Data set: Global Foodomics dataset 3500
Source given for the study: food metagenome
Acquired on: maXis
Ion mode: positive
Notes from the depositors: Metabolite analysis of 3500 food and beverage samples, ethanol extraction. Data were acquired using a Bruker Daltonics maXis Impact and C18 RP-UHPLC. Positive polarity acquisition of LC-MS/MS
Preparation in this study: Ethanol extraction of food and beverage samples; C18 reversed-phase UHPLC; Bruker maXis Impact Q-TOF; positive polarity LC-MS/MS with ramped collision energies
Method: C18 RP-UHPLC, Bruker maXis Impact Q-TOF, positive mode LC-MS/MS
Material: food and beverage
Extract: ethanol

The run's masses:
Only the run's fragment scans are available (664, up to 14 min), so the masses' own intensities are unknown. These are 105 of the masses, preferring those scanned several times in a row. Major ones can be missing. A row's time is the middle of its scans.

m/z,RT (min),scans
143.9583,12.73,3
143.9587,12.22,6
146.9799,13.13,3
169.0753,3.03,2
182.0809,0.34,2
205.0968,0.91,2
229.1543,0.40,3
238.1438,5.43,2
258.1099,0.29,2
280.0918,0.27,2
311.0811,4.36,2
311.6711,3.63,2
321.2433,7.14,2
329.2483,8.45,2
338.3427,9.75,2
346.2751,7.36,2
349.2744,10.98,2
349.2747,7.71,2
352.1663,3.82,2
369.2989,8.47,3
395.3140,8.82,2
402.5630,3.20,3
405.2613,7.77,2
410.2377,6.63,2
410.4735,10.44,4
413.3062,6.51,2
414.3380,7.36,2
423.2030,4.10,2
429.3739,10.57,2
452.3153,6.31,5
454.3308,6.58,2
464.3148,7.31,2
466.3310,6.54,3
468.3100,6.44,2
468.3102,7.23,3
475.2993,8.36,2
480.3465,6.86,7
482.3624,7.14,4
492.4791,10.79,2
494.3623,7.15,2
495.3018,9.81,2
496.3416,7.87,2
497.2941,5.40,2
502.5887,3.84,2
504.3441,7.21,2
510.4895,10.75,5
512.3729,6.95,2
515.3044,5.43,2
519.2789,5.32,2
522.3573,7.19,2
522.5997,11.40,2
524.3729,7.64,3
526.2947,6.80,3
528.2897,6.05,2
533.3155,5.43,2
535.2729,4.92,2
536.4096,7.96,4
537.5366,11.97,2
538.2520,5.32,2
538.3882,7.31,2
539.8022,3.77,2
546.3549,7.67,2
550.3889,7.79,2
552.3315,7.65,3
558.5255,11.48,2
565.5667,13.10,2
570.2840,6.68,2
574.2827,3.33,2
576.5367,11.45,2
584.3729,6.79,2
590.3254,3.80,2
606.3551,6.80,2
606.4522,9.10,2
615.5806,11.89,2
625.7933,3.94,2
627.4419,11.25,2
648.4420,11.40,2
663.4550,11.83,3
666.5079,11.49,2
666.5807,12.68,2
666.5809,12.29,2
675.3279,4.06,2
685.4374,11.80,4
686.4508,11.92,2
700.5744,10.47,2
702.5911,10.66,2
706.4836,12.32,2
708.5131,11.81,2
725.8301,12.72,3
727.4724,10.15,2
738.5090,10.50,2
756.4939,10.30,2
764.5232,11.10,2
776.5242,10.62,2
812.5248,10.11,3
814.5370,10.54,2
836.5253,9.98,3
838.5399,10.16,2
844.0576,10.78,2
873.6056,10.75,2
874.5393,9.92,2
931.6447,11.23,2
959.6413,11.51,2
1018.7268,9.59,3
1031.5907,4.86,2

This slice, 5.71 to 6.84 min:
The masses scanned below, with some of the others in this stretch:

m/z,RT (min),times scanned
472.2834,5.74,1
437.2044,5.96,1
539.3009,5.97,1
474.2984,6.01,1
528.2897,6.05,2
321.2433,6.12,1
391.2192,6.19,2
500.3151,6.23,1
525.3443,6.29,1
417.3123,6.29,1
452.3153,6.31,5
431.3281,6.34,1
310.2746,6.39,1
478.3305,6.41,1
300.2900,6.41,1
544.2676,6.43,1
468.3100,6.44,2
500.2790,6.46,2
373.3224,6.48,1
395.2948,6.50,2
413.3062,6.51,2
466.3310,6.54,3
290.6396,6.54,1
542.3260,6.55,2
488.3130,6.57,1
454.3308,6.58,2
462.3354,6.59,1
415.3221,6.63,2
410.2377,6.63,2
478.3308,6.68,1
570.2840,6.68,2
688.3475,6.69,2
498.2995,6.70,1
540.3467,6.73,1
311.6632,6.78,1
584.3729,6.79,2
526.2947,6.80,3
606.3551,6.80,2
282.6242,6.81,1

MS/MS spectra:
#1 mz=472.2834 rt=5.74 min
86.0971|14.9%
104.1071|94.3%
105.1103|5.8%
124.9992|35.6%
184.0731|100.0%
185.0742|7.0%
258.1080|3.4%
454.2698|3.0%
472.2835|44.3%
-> By mass alone: 104.1071 C5H14NO+, 86.0971 C5H12N+. Often a marker: 104.1071 (choline); isomers are possible. Formula: undetermined. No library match.

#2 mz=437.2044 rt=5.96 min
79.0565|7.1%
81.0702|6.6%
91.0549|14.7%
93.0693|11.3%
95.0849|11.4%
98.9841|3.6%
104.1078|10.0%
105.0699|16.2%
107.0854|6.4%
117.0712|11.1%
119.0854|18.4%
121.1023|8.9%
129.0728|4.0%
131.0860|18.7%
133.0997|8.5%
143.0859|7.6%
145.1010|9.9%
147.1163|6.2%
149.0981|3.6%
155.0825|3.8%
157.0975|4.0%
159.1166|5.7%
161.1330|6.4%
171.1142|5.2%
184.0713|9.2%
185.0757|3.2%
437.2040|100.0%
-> By mass alone: 161.1330 C12H17+, 159.1166 C12H15+, 147.1163 C11H15+, 145.1010 C11H13+, 143.0859 C11H11+, 131.0860 C10H11+, 121.1023 C9H13+, 119.0854 C9H11+, 107.0854 C8H11+, 105.0699 C8H9+, 104.1078 C5H14NO+, 95.0849 C7H11+, 93.0693 C7H9+, 91.0549 C7H7+, 81.0702 C6H9+. Often a marker: 104.1078 (choline), 91.0549 (benzyl or tropylium); isomers are possible. Formula: undetermined. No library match.

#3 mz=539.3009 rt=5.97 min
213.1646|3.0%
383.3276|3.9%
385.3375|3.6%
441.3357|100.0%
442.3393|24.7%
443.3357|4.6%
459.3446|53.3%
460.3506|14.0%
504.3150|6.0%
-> Likely formula C27H48O7S ([M+Na]+, ion C27H48NaO7S+). Likely class: Steroids and steroid derivatives.
Peak assignments:
  441.3357 C27H46NaO3+
  459.3446 C27H48NaO4+

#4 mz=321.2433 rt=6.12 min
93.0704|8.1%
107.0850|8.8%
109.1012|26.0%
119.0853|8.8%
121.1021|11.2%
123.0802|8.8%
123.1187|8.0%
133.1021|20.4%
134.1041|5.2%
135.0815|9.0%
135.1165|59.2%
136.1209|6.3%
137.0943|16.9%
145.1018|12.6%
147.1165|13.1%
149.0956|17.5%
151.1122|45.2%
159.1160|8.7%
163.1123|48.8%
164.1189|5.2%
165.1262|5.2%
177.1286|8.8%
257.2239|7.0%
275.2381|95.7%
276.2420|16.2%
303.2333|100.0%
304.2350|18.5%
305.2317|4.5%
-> Tentatively 12,15-Epoxy-13,14-dimethyloctadeca-12,14,16-trienoic acid, CC=Cc1oc(CCCCCCCCCCC(=O)O)c(C)c1C or a related isomer (C20H32O3, [M+H]+).
Peak assignments:
  93.0704 C7H9+
  107.0850 C8H11+
  109.1012 C8H13+
  119.0853 C9H11+
  121.1021 C9H13+
  123.0802 C8H11O+
  133.1021 C10H13+
  135.0815 C9H11O+
  135.1165 C10H15+
  145.1018 C11H13+
  147.1165 C11H15+
  149.0956 C10H13O+
  151.1122 C10H15O+
  159.1160 C12H15+
  163.1123 C11H15O+
  177.1286 C12H17O+
  275.2381 C19H31O+
  303.2333 C20H31O2+

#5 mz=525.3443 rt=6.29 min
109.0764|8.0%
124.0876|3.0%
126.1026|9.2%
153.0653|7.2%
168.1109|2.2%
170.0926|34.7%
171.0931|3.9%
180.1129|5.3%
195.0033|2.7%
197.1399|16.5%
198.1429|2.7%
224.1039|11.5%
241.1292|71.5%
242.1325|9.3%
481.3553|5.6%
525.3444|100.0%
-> Best ion formula, uncertain: C29H49O8+. This scan alone may not settle the call.
Structure candidates for C29H48O8 [M+H]+, most likely first:
  CC(CCO)C1CCC2C3CCC4CC(OC5OC(C(=O)O)C(O)C(O)C5O)CCC4(C)C3CCC12C (in silico), p=0.08
  CC(CCOC1OC(C(=O)O)C(O)C(O)C1O)C1CCC2C3CCC4CC(O)CCC4(C)C3CCC12C (in silico), p=0.03
  other, p=0.89
Peak assignments:
  224.1039 C12H16O4+•
  241.1292 C9H21O7+
  481.3553 C28H49O6+
  525.3444 C29H49O8+ (precursor)

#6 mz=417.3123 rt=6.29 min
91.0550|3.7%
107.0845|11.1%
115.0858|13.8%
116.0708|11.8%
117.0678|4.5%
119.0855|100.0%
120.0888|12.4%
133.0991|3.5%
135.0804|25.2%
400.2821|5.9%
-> Best ion formula, uncertain: C25H41N2O3+.
Peak assignments:
  107.0845 C8H11+
  115.0858 C5H11N2O+
  116.0708 C5H10NO2+
  119.0855 C9H11+
  135.0804 C9H11O+
  400.2821 C25H38NO3+

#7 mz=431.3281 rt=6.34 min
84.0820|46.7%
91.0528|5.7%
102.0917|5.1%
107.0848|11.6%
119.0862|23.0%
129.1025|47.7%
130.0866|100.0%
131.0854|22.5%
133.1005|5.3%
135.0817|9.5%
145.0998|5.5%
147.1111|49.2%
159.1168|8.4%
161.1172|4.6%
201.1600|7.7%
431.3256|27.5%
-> Tentatively the lipid FA 20:5 amide of lysine (C26H42N2O3, [M+H]+).
Peak assignments:
  102.0917 C5H12NO+
  107.0848 C8H11+
  119.0862 C9H11+
  129.1025 C6H13N2O+
  130.0866 C6H12NO2+
  131.0854 C10H11+
  133.1005 C10H13+
  159.1168 C12H15+
  161.1172 C8H17O3+
  201.1600 C10H21N2O2+
  431.3256 C26H43N2O3+ (precursor)

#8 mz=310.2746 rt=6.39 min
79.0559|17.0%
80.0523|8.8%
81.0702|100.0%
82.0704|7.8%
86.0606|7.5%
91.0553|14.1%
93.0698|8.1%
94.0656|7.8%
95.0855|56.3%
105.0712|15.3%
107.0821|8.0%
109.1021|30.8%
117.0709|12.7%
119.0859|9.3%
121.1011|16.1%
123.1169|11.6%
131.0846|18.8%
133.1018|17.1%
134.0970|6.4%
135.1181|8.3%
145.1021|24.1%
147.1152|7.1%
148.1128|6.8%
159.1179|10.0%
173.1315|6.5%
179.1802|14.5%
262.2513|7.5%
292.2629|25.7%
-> Composition C19H36NO2+; not identified further.
Peak assignments:
  81.0702 C6H9+
  86.0606 C4H8NO+
  91.0553 C7H7+
  93.0698 C7H9+
  94.0656 C6H8N+
  95.0855 C7H11+
  109.1021 C8H13+
  117.0709 C9H9+
  119.0859 C9H11+
  121.1011 C9H13+
  123.1169 C9H15+
  131.0846 C10H11+
  133.1018 C10H13+
  134.0970 C9H12N+
  145.1021 C11H13+
  148.1128 C10H14N+
  159.1179 C12H15+
  179.1802 C13H23+
  262.2513 C18H32N+
  292.2629 C19H34NO+

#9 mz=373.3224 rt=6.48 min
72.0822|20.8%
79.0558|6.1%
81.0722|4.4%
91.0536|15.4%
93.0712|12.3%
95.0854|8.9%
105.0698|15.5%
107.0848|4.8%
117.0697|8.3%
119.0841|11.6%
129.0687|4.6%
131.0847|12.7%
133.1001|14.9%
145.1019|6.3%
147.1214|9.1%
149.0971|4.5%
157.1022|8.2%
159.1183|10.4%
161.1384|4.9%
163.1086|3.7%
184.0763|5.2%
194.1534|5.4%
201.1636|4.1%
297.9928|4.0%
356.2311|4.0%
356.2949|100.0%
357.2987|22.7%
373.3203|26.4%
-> [M+H]+ of C24H40N2O. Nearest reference: FA 20:5 amide of putrescine; the fit is partial. (N-acyl amide).
Peak assignments:
  91.0536 C7H7+
  95.0854 C7H11+
  105.0698 C8H9+
  107.0848 C8H11+
  117.0697 C9H9+
  131.0847 C10H11+
  133.1001 C10H13+
  145.1019 C11H13+
  149.0971 C10H13O+
  157.1022 C12H13+
  194.1534 C12H20NO+
  201.1636 C15H21+
  356.2949 C24H38NO+
  373.3203 C24H41N2O+ (precursor)

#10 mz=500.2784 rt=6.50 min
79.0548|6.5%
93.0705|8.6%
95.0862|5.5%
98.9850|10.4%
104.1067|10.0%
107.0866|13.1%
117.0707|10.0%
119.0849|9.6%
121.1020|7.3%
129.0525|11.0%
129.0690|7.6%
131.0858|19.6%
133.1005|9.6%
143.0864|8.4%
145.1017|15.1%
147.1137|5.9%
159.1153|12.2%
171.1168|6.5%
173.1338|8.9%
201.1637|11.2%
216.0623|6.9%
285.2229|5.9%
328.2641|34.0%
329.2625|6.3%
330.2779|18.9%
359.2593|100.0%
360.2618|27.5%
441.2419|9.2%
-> Composition C25H43NO7P+; not identified further. Likely class: Glycerophospholipids.
Peak assignments:
  79.0548 C6H7+
  93.0705 C7H9+
  95.0862 C7H11+
  98.9850 H4O4P+
  104.1067 C5H14NO+
  107.0866 C8H11+
  117.0707 C9H9+
  119.0849 C9H11+
  121.1020 C9H13+
  129.0690 C10H9+
  131.0858 C10H11+
  133.1005 C10H13+
  143.0864 C11H11+
  145.1017 C11H13+
  171.1168 C13H15+
  201.1637 C15H21+
  216.0623 C5H15NO6P+
  285.2229 C20H29O+
  328.2641 C22H34NO+
  330.2779 C22H36NO+
  359.2593 C23H35O3+
  441.2419 C23H38O6P+

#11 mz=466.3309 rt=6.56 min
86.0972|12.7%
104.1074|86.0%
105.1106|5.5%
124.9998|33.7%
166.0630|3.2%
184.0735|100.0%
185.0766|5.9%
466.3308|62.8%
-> Likely formula C23H48NO6P ([M+H]+, ion C23H49NO6P+). Likely class: Glycerophospholipids.
Peak assignments:
  86.0972 C5H12N+
  104.1074 C5H14NO+
  124.9998 C2H6O4P+
  184.0735 C5H15NO4P+
  466.3308 C23H49NO6P+ (precursor)

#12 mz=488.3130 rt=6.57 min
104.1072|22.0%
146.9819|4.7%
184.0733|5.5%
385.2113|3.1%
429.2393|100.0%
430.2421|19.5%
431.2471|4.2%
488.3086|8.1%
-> Elutes with scan 11, and the two masses fit one molecule, C23H48NO6P, as [M+H]+ there and [M+Na]+ here. Probably LPC O-15:1, C23H48NO6P, as [M+Na]+.
Peak assignments:
  104.1072 C5H14NO+
  146.9819 C2H5NaO4P+
  429.2393 C20H39NaO6P+
  488.3086 C23H48NNaO6P+ (precursor)

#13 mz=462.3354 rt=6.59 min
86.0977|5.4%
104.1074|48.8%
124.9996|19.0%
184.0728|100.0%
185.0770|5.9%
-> Composition C24H49NO5P+; not identified further.
Peak assignments:
  104.1074 C5H14NO+
  124.9996 C2H6O4P+
  184.0728 C5H15NO4P+

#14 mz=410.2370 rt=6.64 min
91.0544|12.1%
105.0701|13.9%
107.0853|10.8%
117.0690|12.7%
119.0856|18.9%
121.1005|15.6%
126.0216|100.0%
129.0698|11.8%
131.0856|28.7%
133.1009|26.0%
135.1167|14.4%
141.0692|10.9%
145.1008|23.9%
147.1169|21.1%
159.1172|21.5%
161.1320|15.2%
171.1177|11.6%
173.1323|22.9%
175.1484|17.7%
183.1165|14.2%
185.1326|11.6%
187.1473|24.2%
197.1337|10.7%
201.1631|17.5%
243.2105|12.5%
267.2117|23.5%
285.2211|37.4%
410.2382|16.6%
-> Lipid FA 20:5 amide of taurine (C22H35NO4S, [M+H]+), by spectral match. Compound class: N-acyl amide.
Peak assignments:
  91.0544 C7H7+
  105.0701 C8H9+
  107.0853 C8H11+
  117.0690 C9H9+
  119.0856 C9H11+
  121.1005 C9H13+
  126.0216 C2H8NO3S+
  129.0698 C10H9+
  131.0856 C10H11+
  133.1009 C10H13+
  135.1167 C10H15+
  141.0692 C11H9+
  145.1008 C11H13+
  147.1169 C11H15+
  159.1172 C12H15+
  161.1320 C12H17+
  171.1177 C13H15+
  173.1323 C13H17+
  175.1484 C13H19+
  183.1165 C14H15+
  185.1326 C14H17+
  187.1473 C14H19+
  197.1337 C15H17+
  201.1631 C15H21+
  243.2105 C18H27+
  267.2117 C20H27+
  285.2211 C20H29O+
  410.2382 C22H36NO4S+ (precursor)

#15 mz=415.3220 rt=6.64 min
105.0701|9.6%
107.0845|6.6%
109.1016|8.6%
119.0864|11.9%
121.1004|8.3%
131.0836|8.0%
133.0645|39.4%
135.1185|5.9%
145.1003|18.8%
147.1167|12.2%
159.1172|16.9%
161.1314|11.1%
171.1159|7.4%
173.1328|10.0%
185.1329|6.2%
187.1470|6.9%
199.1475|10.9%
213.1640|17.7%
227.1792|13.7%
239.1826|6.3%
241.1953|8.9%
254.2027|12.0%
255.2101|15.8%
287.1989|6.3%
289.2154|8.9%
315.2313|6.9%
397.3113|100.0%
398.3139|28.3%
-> [M+H-2H2O]+, C27H46O5, CC(CCCC(C)C1CCC2C3C(O)CC4CC(O)CCC4(C)C3CC(O)C12C)C(=O)O, trihydroxycholestanoic acid [level 2]. Belongs to Lipids and lipid-like molecules > Steroids and steroid derivatives.
Peak assignments:
  105.0701 C8H9+
  107.0845 C8H11+
  109.1016 C8H13+
  119.0864 C9H11+
  121.1004 C9H13+
  145.1003 C11H13+
  147.1167 C11H15+
  159.1172 C12H15+
  161.1314 C12H17+
  171.1159 C13H15+
  173.1328 C13H17+
  185.1329 C14H17+
  187.1470 C14H19+
  199.1475 C15H19+
  213.1640 C16H21+
  227.1792 C17H23+
  241.1953 C18H25+
  254.2027 C19H26+•
  255.2101 C19H27+
  287.1989 C19H27O2+
  289.2154 C19H29O2+
  315.2313 C21H31O2+
  397.3113 C27H41O2+

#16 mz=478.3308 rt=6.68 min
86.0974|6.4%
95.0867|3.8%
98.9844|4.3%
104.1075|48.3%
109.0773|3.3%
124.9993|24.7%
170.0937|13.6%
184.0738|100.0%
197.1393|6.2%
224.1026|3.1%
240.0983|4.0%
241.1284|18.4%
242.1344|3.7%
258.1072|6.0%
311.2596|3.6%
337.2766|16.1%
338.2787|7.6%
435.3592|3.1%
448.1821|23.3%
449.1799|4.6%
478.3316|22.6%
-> Composition C24H49NO6P+; not identified further. Likely class: Glycerophospholipids.
Peak assignments:
  86.0974 C5H12N+
  98.9844 H4O4P+
  104.1075 C5H14NO+
  124.9993 C2H6O4P+
  170.0937 C5H17NO3P+
  184.0738 C5H15NO4P+
  240.0983 C8H19NO5P+
  478.3316 C24H49NO6P+ (precursor)

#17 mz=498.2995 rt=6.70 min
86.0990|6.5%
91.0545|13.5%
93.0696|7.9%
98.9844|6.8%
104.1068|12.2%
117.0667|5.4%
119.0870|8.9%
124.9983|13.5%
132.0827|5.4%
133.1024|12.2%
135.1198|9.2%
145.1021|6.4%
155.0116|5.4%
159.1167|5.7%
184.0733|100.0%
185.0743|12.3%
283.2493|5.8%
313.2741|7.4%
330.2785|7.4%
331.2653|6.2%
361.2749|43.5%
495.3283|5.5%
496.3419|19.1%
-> By mass alone: 159.1167 C12H15+, 145.1021 C11H13+, 104.1068 C5H14NO+, 93.0696 C7H9+, 91.0545 C7H7+. Formula: undetermined. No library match.

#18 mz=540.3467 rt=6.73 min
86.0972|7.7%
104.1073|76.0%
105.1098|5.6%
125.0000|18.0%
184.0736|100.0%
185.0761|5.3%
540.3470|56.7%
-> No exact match. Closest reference: LPC 22:6 ([M+H]+ 568.3398), shifted by -27.9949 (-CO). (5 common, 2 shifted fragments) That gives C29H50NO6P ([M+H]+). The formula is firmer than the structure.
Peak assignments:
  86.0972 C5H12N+
  104.1073 C5H14NO+
  125.0000 C2H6O4P+
  184.0736 C5H15NO4P+
  540.3470 C29H51NO6P+ (precursor)

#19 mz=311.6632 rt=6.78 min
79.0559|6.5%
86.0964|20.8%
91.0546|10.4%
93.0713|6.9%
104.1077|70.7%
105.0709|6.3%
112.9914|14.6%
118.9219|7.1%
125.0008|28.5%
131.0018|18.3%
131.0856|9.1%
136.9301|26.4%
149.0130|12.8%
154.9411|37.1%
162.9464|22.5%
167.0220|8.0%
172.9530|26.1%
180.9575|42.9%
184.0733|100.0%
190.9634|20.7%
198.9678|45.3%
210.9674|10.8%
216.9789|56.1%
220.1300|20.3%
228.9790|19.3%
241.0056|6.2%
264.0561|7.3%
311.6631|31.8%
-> By mass alone: 105.0709 C8H9+, 104.1077 C5H14NO+, 91.0546 C7H7+, 86.0964 C5H12N+. Often a marker: 104.1077 (choline); isomers are possible. Formula: undetermined. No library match.

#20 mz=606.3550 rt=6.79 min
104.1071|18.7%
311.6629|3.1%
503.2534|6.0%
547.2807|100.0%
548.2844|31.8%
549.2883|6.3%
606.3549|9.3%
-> Tentatively the lipid LPC 23:5 (C31H54NO7P, [M+Na]+). Another ion of the same compound would help confirm this.
Peak assignments:
  104.1071 C5H14NO+
  503.2534 C26H41NaO6P+
  547.2807 C28H45NaO7P+
  606.3549 C31H54NNaO7P+ (precursor)

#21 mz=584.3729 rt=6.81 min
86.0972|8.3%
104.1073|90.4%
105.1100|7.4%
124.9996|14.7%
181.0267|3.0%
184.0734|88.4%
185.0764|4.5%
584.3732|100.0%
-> Elutes with scan 20, and together they fit one molecule, C31H54NO7P, as [M+Na]+ there and [M+H]+ here. Lipid: LPC 23:5 (C31H54NO7P, [M+H]+). The chain is known only by its carbons and double bonds.
Peak assignments:
  86.0972 C5H12N+
  104.1073 C5H14NO+
  124.9996 C2H6O4P+
  184.0734 C5H15NO4P+
  584.3732 C31H55NO7P+ (precursor)

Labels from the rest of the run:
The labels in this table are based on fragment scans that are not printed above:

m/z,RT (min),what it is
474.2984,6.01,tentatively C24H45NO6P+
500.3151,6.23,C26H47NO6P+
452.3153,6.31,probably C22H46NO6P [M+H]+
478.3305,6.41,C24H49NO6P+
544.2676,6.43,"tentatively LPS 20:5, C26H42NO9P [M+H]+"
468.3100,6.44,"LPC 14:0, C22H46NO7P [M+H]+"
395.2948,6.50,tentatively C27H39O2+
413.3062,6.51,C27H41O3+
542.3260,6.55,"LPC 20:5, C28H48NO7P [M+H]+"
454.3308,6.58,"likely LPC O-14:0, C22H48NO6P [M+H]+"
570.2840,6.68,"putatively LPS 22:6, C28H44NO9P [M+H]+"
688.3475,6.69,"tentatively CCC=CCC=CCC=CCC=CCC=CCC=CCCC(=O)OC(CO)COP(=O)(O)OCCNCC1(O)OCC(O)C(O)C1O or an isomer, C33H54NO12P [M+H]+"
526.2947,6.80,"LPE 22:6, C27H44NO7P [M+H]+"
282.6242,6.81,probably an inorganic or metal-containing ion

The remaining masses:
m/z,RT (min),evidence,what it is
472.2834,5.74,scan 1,unknown
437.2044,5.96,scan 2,unknown
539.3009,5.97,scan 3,probably C27H48O7S [M+Na]+
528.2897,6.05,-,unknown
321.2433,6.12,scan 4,"tentatively 12,15-Epoxy-13,14-dimethyloctadeca-12,14,16-trienoic acid or an isomer, C20H32O3 [M+H]+"
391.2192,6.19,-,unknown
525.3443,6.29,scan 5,tentatively C29H49O8+
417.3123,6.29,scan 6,tentatively C25H41N2O3+
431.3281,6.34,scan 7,"tentatively FA 20:5 amide of lysine, C26H42N2O3 [M+H]+"
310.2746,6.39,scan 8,C19H36NO2+
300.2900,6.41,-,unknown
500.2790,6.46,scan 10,C25H43NO7P+
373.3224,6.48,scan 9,"tentatively FA 20:5 amide of putrescine or an isomer, C24H40N2O [M+H]+"
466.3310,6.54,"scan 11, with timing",probably [M+H]+ of the molecule that gives 488.3130 (likely LPC O-15:1)
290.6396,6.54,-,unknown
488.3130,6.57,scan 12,"likely LPC O-15:1, C23H48NO6P [M+Na]+"
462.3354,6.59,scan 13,C24H49NO5P+
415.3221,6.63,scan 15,"putatively trihydroxycholestanoic acid, C27H46O5 [M+H-2H2O]+"
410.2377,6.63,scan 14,"putatively FA 20:5 amide of taurine, C22H35NO4S [M+H]+"
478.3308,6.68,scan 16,C24H49NO6P+
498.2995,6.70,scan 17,unknown
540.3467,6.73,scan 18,probably C29H50NO6P [M+H]+
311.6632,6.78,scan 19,unknown
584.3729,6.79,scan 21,"LPC 23:5, C31H54NO7P [M+H]+"
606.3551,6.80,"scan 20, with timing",probably [M+Na]+ of the molecule that gives 584.3729 (LPC 23:5)

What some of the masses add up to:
- At 6.57 min, 2 masses probably come from one molecule, likely LPC O-15:1 (C23H48NO6P): 488.3130 [M+Na]+ and 466.3310 [M+H]+.
- At 6.79 min, 2 masses probably come from one molecule, LPC 23:5 (C31H54NO7P): 584.3729 [M+H]+ and 606.3551 [M+Na]+.